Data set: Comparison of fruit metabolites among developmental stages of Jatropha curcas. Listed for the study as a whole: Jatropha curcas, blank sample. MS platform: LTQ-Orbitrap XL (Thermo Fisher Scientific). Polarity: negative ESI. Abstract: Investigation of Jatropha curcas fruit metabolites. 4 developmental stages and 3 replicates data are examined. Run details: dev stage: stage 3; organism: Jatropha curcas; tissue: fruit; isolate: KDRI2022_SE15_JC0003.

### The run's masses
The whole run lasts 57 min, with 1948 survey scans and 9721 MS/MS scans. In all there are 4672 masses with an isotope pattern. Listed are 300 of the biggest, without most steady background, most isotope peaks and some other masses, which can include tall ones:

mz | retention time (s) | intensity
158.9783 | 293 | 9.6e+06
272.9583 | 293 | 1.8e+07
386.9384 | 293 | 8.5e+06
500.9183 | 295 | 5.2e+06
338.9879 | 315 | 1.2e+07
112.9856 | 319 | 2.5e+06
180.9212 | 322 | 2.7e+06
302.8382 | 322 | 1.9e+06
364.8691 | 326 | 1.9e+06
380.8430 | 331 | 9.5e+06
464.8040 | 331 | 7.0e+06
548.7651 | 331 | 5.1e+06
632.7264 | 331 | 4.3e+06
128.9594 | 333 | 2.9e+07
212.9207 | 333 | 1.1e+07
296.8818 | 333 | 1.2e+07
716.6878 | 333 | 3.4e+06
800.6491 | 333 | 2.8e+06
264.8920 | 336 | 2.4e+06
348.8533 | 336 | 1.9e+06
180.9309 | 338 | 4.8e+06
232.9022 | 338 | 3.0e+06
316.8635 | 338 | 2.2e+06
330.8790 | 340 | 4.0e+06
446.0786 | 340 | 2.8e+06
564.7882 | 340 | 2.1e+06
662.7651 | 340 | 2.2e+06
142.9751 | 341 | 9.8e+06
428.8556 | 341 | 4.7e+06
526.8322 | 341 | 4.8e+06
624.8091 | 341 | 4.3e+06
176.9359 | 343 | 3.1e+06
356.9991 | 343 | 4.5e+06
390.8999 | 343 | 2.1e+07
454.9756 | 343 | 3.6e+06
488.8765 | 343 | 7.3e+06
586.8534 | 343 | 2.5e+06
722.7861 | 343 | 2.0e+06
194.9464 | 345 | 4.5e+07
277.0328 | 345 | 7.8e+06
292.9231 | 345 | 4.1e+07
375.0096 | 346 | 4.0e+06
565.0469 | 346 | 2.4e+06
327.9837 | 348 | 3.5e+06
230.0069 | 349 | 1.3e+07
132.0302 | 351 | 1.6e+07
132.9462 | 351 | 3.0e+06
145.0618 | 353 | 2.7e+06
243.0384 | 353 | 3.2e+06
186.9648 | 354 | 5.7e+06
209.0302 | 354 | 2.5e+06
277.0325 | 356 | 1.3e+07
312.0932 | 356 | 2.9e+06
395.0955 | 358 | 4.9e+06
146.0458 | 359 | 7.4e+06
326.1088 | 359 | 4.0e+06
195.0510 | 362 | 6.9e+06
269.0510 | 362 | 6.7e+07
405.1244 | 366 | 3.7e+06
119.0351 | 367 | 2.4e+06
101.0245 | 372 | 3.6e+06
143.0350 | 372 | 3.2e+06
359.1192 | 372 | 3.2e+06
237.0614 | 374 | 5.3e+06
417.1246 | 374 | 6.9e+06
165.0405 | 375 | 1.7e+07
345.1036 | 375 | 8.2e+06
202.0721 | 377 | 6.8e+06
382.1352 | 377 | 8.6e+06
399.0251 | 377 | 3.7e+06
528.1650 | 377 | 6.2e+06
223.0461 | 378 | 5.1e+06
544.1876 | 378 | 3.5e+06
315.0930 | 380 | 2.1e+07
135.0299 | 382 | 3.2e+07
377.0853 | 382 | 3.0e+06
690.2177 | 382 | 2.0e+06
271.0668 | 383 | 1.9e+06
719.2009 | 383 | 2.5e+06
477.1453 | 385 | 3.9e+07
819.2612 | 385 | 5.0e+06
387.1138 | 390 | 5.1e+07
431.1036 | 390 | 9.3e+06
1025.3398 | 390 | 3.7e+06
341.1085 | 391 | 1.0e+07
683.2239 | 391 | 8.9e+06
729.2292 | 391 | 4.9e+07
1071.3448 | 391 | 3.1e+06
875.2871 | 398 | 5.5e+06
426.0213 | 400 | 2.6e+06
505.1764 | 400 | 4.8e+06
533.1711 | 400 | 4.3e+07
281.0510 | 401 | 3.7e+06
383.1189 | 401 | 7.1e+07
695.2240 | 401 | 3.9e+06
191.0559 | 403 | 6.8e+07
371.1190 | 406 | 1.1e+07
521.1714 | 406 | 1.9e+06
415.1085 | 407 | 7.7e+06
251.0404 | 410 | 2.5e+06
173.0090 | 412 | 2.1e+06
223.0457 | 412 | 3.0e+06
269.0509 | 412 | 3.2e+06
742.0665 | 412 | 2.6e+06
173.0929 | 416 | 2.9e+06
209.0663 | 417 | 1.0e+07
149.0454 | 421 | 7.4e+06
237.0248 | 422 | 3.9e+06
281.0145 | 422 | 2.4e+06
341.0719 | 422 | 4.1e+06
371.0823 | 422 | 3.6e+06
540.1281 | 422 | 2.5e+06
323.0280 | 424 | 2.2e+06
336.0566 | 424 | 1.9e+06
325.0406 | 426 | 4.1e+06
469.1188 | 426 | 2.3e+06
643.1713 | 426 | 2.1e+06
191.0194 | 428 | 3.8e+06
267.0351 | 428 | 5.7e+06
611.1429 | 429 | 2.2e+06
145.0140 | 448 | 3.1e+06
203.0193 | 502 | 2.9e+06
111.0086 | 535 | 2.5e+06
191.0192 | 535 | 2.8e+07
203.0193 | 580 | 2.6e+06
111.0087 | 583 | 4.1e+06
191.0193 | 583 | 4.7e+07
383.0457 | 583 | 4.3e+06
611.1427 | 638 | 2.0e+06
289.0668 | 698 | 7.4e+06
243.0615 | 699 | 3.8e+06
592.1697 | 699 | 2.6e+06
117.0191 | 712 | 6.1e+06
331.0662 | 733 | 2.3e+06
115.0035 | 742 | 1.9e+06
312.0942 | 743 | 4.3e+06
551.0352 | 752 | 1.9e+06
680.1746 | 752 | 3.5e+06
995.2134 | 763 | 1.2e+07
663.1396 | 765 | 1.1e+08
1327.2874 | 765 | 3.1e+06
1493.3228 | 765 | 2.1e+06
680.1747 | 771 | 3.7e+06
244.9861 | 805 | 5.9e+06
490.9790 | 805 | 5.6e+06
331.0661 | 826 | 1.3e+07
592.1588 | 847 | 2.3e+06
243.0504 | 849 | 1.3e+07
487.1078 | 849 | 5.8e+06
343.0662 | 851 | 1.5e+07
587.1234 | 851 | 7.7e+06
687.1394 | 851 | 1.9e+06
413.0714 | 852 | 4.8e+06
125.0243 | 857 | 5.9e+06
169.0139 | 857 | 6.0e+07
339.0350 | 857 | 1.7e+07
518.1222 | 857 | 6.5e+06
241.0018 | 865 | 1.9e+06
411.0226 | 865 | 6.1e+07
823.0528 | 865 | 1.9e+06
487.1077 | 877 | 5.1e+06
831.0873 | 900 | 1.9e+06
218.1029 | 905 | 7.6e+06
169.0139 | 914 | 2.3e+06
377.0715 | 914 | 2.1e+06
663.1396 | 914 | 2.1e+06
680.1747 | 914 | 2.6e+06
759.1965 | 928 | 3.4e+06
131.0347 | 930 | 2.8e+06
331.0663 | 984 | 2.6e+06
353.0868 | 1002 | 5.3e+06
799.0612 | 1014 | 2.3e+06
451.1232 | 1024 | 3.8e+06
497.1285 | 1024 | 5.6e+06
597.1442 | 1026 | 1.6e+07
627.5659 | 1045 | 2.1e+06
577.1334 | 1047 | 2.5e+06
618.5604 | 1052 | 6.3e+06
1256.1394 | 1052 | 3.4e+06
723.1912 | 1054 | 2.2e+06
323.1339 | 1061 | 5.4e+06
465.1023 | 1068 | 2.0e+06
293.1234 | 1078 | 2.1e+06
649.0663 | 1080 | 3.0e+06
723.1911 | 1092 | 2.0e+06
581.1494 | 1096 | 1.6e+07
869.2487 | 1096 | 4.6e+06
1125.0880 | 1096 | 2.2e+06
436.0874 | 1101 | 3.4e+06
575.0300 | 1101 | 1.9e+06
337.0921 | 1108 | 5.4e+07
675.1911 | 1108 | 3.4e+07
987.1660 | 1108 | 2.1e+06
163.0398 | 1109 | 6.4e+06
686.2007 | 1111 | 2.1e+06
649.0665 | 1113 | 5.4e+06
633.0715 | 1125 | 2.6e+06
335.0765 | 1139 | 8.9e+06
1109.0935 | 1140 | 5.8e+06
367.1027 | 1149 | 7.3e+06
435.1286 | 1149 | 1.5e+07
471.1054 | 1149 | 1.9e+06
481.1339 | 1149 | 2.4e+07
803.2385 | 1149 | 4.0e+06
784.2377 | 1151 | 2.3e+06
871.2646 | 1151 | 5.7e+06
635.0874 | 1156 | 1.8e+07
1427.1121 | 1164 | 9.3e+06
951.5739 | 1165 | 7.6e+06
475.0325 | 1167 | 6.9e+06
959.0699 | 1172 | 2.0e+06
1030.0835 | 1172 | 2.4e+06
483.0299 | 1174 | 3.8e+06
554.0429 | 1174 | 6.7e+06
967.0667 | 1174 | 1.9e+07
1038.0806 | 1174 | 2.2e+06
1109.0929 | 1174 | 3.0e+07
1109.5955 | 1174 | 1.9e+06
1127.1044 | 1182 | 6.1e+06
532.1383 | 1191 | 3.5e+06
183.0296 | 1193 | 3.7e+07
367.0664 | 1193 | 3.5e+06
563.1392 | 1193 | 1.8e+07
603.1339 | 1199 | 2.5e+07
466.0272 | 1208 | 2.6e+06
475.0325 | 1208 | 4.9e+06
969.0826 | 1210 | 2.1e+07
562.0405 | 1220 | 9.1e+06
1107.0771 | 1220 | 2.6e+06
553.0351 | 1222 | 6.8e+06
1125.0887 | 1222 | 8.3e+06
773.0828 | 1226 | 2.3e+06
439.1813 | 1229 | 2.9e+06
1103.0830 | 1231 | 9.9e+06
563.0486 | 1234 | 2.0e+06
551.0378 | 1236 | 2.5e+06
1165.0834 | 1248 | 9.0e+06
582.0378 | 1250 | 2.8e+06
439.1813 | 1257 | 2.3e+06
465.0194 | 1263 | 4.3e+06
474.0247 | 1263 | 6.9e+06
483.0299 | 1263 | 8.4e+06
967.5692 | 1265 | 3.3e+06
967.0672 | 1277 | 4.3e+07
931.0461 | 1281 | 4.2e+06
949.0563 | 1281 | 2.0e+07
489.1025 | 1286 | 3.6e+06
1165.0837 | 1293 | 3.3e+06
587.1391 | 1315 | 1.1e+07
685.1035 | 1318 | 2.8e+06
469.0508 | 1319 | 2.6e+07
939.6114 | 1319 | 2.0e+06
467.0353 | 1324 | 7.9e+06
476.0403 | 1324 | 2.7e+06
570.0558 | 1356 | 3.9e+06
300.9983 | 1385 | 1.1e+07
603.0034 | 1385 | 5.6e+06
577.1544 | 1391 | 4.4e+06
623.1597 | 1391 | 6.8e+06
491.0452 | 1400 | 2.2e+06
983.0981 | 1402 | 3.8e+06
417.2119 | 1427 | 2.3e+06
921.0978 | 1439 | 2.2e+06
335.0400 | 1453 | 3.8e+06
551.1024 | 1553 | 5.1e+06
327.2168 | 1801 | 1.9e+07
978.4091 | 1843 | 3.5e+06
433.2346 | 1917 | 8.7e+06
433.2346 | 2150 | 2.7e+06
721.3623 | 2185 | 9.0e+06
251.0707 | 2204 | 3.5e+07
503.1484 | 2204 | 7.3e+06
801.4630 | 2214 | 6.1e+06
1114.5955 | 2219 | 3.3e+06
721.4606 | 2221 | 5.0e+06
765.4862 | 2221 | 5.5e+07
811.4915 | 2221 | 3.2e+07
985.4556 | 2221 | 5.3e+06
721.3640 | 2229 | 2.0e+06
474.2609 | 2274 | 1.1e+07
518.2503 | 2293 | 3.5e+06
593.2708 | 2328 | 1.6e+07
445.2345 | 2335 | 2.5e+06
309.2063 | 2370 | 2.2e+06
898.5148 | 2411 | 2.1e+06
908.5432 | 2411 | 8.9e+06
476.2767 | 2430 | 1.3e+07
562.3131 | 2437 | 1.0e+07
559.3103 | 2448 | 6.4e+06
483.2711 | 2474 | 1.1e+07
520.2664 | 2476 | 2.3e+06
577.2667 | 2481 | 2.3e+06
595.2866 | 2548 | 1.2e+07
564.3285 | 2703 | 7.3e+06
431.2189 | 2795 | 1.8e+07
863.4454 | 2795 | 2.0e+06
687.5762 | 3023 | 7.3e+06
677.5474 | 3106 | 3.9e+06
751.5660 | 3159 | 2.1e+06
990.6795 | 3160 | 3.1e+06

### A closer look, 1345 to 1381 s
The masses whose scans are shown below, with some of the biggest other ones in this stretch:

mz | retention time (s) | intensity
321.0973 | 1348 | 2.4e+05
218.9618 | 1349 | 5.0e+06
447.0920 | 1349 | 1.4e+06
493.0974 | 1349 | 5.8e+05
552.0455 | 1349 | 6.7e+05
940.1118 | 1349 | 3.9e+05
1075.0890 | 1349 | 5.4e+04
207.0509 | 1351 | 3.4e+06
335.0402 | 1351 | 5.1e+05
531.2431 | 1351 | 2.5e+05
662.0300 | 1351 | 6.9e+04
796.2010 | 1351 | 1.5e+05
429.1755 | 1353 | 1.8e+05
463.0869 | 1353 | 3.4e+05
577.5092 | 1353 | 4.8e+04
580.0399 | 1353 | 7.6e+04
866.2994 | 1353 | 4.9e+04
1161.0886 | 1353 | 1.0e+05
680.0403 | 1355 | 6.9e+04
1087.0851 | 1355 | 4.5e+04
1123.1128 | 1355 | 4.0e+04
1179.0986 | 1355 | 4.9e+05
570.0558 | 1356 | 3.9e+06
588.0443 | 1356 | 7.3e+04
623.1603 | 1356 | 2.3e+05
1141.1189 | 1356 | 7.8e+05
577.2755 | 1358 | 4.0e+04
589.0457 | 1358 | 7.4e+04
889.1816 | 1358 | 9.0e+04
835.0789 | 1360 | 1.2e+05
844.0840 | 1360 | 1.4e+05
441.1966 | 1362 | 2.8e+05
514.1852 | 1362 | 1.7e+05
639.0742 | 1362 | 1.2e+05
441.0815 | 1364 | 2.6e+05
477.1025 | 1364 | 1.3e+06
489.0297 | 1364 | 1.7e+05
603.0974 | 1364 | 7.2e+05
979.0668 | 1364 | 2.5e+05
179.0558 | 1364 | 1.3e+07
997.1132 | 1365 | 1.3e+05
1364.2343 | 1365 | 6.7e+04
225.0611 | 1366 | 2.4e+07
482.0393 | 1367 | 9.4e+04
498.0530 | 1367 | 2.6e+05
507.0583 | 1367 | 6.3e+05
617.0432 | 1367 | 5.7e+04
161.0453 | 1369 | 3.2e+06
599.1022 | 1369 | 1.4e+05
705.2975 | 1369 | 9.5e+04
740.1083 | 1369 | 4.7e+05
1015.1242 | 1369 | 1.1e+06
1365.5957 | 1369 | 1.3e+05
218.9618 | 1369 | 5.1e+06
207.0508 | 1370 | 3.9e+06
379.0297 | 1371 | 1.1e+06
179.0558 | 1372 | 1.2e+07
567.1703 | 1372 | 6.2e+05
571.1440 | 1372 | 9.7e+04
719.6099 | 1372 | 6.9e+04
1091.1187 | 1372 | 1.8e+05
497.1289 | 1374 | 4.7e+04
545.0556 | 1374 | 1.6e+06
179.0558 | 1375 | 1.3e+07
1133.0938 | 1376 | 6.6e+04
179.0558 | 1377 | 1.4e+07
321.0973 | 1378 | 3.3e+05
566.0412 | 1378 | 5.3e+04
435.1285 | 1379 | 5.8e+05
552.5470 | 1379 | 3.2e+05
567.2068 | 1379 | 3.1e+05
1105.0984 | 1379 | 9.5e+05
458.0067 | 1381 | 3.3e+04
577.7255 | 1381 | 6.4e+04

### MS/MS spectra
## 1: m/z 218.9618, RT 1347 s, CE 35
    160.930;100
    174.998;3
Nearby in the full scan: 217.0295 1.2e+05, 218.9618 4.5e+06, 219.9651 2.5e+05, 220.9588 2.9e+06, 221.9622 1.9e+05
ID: The ion is C8H5Cl2O3-. A better scan would help confirm this. Some main peaks are unassigned, so the spectrum may be mixed.

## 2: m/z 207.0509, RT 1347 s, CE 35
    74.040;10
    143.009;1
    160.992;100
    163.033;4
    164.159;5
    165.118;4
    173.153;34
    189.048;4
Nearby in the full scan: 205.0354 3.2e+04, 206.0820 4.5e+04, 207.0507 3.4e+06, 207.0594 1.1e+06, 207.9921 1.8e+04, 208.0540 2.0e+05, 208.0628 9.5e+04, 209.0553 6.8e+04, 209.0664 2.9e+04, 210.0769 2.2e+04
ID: Tentative composition C7H11O7-. This ion alone may not settle the call. Some main peaks are unassigned, so the spectrum may be mixed.

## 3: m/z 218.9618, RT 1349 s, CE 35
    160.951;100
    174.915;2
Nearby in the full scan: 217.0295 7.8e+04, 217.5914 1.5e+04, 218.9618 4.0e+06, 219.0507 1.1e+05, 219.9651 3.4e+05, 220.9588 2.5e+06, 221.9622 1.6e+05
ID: The ion is C8H5Cl2O3-. A better scan would help confirm this. Some main peaks are unassigned, so the spectrum may be mixed.

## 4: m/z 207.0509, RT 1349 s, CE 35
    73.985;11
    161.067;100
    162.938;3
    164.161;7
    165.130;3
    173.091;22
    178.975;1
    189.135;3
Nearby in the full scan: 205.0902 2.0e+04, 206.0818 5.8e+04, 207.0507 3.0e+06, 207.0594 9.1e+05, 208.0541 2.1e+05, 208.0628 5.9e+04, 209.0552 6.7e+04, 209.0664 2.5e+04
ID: Tentative composition C7H11O7-. This ion alone may not settle the call. Some main peaks are unassigned, so the spectrum may be mixed.

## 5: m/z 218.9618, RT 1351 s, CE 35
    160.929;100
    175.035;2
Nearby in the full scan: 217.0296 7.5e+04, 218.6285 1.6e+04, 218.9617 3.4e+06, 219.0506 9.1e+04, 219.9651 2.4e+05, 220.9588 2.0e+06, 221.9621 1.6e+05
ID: Tentative composition C8H5Cl2O3-. Some main peaks are unassigned, so the spectrum may be mixed.

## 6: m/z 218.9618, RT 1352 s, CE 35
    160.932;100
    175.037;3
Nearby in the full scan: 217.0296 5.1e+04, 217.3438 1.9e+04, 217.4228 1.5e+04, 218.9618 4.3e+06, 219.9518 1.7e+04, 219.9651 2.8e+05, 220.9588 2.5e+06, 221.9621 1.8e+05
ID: Tentative composition C8H5Cl2O3-. Some main peaks are unassigned, so the spectrum may be mixed.

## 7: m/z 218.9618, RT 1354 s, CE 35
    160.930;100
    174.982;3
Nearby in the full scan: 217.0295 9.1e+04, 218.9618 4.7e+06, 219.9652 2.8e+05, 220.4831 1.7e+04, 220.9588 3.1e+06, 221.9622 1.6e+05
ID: The ion is C8H5Cl2O3-. A better scan would help confirm this. Some main peaks are unassigned, so the spectrum may be mixed.

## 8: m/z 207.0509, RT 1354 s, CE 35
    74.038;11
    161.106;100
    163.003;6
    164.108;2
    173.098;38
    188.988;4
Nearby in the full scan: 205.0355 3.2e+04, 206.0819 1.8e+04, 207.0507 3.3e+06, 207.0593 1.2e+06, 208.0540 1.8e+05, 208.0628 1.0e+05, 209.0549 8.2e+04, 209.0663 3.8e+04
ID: Tentative composition C7H11O7-. This ion alone may not settle the call. Some main peaks are unassigned, so the spectrum may be mixed.

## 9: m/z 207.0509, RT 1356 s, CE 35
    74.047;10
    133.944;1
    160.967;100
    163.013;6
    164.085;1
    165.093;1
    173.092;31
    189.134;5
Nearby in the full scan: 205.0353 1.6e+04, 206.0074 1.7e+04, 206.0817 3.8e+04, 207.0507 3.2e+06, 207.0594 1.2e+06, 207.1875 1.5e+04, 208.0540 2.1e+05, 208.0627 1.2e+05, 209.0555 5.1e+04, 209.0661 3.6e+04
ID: Tentative composition C7H11O7-. This ion alone may not settle the call. Some main peaks are unassigned, so the spectrum may be mixed.

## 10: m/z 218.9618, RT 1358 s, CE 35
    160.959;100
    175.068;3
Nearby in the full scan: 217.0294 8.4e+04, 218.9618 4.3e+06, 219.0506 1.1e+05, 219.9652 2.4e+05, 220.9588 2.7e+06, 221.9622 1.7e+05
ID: The ion is C8H5Cl2O3-. A better scan would help confirm this. Some main peaks are unassigned, so the spectrum may be mixed.

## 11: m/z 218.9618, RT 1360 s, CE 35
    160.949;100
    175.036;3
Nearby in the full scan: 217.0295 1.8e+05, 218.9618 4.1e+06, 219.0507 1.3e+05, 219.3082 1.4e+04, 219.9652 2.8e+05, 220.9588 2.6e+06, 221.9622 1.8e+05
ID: Tentative composition C8H5Cl2O3-. Some main peaks are unassigned, so the spectrum may be mixed.

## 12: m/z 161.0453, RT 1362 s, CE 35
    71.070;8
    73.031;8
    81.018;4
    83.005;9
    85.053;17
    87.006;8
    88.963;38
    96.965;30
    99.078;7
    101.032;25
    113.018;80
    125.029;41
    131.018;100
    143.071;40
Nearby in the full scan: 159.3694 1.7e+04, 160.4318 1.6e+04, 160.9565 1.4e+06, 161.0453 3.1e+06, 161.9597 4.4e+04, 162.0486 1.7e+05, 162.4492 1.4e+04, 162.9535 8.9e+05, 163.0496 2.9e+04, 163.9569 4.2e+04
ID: Tentative composition C6H9O5-. A better scan would help confirm this. Some main peaks are unassigned, so the spectrum may be mixed.

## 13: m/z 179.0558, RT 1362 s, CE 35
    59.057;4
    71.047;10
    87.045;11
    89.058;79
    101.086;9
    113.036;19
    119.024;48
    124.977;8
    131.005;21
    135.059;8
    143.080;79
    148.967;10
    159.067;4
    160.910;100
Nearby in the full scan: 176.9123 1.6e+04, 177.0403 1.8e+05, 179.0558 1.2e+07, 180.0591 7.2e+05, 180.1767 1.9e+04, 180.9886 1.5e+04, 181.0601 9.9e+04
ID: Tentative composition C6H11O6-. This ion alone may not settle the call. Some main peaks are unassigned, so the spectrum may be mixed.

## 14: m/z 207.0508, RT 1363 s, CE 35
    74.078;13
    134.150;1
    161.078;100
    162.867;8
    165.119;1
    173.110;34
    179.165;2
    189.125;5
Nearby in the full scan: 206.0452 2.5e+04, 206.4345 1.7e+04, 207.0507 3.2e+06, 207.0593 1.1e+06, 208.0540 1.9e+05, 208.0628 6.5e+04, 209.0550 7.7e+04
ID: Tentative composition C7H11O7-. This ion alone may not settle the call. Some main peaks are unassigned, so the spectrum may be mixed.

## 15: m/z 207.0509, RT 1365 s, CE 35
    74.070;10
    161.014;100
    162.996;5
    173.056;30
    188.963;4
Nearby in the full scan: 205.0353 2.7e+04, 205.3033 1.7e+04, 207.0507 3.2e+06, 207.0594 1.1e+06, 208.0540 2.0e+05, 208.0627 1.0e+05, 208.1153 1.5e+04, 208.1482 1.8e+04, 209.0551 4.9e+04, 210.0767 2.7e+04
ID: Tentative composition C7H11O7-. This ion alone may not settle the call. Some main peaks are unassigned, so the spectrum may be mixed.

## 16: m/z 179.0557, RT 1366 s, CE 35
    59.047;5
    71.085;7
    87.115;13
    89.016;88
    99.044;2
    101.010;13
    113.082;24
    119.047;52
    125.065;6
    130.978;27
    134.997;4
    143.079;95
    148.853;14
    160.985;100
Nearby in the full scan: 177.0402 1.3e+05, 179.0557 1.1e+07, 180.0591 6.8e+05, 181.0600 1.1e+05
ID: Tentative composition C6H11O6-. This ion alone may not settle the call. Some main peaks are unassigned, so the spectrum may be mixed.

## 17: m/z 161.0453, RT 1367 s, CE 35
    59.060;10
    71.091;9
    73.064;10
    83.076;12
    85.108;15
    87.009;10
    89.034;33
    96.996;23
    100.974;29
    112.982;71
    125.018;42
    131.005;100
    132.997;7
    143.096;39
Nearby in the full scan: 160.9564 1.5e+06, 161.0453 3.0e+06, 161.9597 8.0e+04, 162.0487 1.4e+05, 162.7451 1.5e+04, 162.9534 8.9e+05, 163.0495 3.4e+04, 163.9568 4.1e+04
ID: Tentative composition C6H9O5-. A better scan would help confirm this. Some main peaks are unassigned, so the spectrum may be mixed.

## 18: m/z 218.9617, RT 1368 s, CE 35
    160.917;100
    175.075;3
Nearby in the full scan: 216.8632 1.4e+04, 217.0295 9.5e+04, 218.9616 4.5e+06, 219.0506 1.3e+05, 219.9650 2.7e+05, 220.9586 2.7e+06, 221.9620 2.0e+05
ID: Tentative composition C8H5Cl2O3-. A better scan would help confirm this. Some main peaks are unassigned, so the spectrum may be mixed.

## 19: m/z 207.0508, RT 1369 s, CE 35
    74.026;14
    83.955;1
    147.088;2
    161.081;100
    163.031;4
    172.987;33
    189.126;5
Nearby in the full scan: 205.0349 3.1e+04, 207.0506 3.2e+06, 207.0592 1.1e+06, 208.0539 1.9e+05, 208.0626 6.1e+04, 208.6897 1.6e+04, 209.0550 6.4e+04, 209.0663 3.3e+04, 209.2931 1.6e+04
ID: Tentative composition C7H11O7-. This ion alone may not settle the call. Some main peaks are unassigned, so the spectrum may be mixed.

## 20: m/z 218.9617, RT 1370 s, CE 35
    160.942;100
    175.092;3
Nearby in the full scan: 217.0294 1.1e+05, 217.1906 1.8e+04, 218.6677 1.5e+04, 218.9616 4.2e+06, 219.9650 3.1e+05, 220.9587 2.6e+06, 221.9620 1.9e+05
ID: The ion is C8H5Cl2O3-. A better scan would help confirm this. Some main peaks are unassigned, so the spectrum may be mixed.

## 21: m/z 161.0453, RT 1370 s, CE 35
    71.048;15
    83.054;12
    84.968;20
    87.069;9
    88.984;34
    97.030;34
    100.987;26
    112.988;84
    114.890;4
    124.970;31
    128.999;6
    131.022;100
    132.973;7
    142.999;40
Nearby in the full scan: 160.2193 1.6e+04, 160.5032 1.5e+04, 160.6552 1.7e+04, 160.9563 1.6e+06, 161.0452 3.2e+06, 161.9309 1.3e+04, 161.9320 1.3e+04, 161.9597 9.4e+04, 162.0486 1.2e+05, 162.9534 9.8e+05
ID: Tentative composition C6H9O5-. A better scan would help confirm this. Some main peaks are unassigned, so the spectrum may be mixed.

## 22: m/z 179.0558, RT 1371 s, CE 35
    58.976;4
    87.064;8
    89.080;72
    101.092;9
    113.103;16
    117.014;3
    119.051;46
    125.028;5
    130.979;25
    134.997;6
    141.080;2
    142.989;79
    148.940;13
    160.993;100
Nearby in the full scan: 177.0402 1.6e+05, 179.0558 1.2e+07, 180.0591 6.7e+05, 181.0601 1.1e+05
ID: Tentative composition C6H11O6-. This ion alone may not settle the call. Some main peaks are unassigned, so the spectrum may be mixed.

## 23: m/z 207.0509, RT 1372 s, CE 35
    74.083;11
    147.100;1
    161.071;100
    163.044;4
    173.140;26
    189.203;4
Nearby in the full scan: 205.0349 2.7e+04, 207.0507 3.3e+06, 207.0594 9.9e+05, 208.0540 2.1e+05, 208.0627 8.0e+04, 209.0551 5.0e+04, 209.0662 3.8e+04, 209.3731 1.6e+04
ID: Tentative composition C7H11O7-. This ion alone may not settle the call. Some main peaks are unassigned, so the spectrum may be mixed.

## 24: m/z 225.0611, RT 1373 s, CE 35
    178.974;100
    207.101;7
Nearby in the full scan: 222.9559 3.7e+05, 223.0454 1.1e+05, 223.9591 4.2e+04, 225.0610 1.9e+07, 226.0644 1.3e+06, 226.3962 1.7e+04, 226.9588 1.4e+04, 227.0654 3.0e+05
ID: Tentative composition C7H13O8-. This ion alone may not settle the call. Some main peaks are unassigned, so the spectrum may be mixed.

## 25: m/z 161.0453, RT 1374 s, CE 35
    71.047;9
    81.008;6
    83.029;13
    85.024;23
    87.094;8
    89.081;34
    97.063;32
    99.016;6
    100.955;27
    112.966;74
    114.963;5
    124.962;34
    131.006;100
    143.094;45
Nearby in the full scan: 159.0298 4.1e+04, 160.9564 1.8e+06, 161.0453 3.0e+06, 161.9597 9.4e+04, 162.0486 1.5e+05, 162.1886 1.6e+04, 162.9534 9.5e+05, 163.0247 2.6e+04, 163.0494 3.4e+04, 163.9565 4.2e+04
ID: Tentative composition C6H9O5-. A better scan would help confirm this. Some main peaks are unassigned, so the spectrum may be mixed.

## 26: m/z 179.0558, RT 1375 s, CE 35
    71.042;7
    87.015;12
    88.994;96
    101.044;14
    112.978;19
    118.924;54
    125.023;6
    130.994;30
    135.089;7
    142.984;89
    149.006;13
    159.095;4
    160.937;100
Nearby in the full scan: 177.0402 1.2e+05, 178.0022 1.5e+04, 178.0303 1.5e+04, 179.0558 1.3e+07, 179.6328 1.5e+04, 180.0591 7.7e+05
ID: Tentative composition C6H11O6-. A better scan would help confirm this. Some main peaks are unassigned, so the spectrum may be mixed.

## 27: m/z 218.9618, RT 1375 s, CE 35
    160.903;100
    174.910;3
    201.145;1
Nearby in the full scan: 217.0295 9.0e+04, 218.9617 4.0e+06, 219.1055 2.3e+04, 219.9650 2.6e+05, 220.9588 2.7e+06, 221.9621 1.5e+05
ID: Tentative composition C8H5Cl2O3-. A better scan would help confirm this. Some main peaks are unassigned, so the spectrum may be mixed.

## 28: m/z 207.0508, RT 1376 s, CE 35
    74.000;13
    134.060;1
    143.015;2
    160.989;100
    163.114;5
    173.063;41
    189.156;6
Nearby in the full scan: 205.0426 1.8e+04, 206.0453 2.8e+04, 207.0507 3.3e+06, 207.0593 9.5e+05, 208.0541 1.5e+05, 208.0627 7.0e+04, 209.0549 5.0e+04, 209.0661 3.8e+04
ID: Tentative composition C7H11O7-. This ion alone may not settle the call. Some main peaks are unassigned, so the spectrum may be mixed.

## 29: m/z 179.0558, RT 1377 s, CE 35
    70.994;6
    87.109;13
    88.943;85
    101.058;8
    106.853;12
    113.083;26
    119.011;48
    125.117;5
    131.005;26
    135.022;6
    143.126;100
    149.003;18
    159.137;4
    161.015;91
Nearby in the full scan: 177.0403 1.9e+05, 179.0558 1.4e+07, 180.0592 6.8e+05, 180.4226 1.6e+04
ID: Tentative composition C6H11O6-. A better scan would help confirm this. Some main peaks are unassigned, so the spectrum may be mixed.

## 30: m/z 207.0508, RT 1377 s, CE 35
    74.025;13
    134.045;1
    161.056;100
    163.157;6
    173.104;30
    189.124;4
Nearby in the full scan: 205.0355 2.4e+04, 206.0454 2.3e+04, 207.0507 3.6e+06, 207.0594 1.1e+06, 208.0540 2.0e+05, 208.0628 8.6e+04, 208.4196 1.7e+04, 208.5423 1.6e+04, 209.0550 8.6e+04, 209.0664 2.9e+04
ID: Tentative composition C7H11O7-. This ion alone may not settle the call. Some main peaks are unassigned, so the spectrum may be mixed.

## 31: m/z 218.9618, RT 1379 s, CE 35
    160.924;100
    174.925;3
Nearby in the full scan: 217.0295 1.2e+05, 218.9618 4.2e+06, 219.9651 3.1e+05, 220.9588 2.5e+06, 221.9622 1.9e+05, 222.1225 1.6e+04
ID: The ion is C8H5Cl2O3-. A better scan would help confirm this. Some main peaks are unassigned, so the spectrum may be mixed.

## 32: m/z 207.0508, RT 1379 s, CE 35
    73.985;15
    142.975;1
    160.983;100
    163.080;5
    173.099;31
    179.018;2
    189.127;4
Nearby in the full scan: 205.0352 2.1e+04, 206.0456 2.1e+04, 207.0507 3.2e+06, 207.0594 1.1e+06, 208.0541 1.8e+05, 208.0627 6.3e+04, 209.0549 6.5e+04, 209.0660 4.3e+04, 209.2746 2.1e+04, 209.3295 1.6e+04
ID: Tentative composition C7H11O7-. This ion alone may not settle the call. Some main peaks are unassigned, so the spectrum may be mixed.

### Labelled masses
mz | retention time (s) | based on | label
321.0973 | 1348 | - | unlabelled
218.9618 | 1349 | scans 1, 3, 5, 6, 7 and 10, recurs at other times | probably C8H5Cl2O3- (the spectrum may be mixed) (perhaps background, or a peak's tail)
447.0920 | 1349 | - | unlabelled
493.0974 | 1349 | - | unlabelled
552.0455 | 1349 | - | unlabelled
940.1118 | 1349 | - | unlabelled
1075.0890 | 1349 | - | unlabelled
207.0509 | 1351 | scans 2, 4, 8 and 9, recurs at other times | tentatively C7H11O7- (the spectrum may be mixed) (perhaps background, or a peak's tail)
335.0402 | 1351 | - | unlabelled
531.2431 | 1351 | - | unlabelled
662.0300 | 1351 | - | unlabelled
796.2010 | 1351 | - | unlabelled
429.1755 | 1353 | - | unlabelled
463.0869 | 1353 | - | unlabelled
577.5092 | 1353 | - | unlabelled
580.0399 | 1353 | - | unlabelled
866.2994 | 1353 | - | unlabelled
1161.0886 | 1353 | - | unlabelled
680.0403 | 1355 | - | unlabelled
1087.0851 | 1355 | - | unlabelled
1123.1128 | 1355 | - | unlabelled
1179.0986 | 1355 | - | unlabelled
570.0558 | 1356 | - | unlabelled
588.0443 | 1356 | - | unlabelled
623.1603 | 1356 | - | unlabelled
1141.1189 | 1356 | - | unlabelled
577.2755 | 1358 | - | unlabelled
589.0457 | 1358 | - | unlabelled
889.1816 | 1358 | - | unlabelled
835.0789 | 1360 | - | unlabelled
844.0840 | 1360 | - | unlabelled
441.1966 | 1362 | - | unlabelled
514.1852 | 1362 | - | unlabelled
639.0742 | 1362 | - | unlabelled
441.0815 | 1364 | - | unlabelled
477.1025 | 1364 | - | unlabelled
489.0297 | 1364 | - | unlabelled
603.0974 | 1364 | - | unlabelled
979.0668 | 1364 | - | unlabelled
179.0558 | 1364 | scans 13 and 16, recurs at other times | tentatively C6H11O6- (the spectrum may be mixed) (perhaps background, or a peak's tail)
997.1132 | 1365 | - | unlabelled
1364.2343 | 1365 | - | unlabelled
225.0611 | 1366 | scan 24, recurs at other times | tentatively C7H13O8- (the spectrum may be mixed) (perhaps background, or a peak's tail)
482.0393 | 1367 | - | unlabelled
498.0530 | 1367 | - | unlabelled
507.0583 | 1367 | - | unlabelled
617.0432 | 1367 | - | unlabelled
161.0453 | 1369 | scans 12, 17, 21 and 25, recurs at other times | tentatively C6H9O5- (the spectrum may be mixed) (perhaps background, or a peak's tail)
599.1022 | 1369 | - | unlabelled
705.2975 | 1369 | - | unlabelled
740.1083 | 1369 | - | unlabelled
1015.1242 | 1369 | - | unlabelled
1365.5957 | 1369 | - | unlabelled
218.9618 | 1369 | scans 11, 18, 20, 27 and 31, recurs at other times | tentatively C8H5Cl2O3- (the spectrum may be mixed) (perhaps background, or a peak's tail)
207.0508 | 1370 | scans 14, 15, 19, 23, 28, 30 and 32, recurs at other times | tentatively C7H11O7- (the spectrum may be mixed) (perhaps background, or a peak's tail)
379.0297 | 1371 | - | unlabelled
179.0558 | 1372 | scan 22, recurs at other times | tentatively C6H11O6- (the spectrum may be mixed) (perhaps background, or a peak's tail)
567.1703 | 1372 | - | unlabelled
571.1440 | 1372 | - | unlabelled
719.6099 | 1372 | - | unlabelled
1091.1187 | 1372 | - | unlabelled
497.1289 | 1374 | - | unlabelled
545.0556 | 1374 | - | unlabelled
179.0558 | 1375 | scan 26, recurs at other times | tentatively C6H11O6- (the spectrum may be mixed) (perhaps background, or a peak's tail)
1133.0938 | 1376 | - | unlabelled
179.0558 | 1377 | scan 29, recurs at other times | tentatively C6H11O6- (the spectrum may be mixed) (perhaps background, or a peak's tail)
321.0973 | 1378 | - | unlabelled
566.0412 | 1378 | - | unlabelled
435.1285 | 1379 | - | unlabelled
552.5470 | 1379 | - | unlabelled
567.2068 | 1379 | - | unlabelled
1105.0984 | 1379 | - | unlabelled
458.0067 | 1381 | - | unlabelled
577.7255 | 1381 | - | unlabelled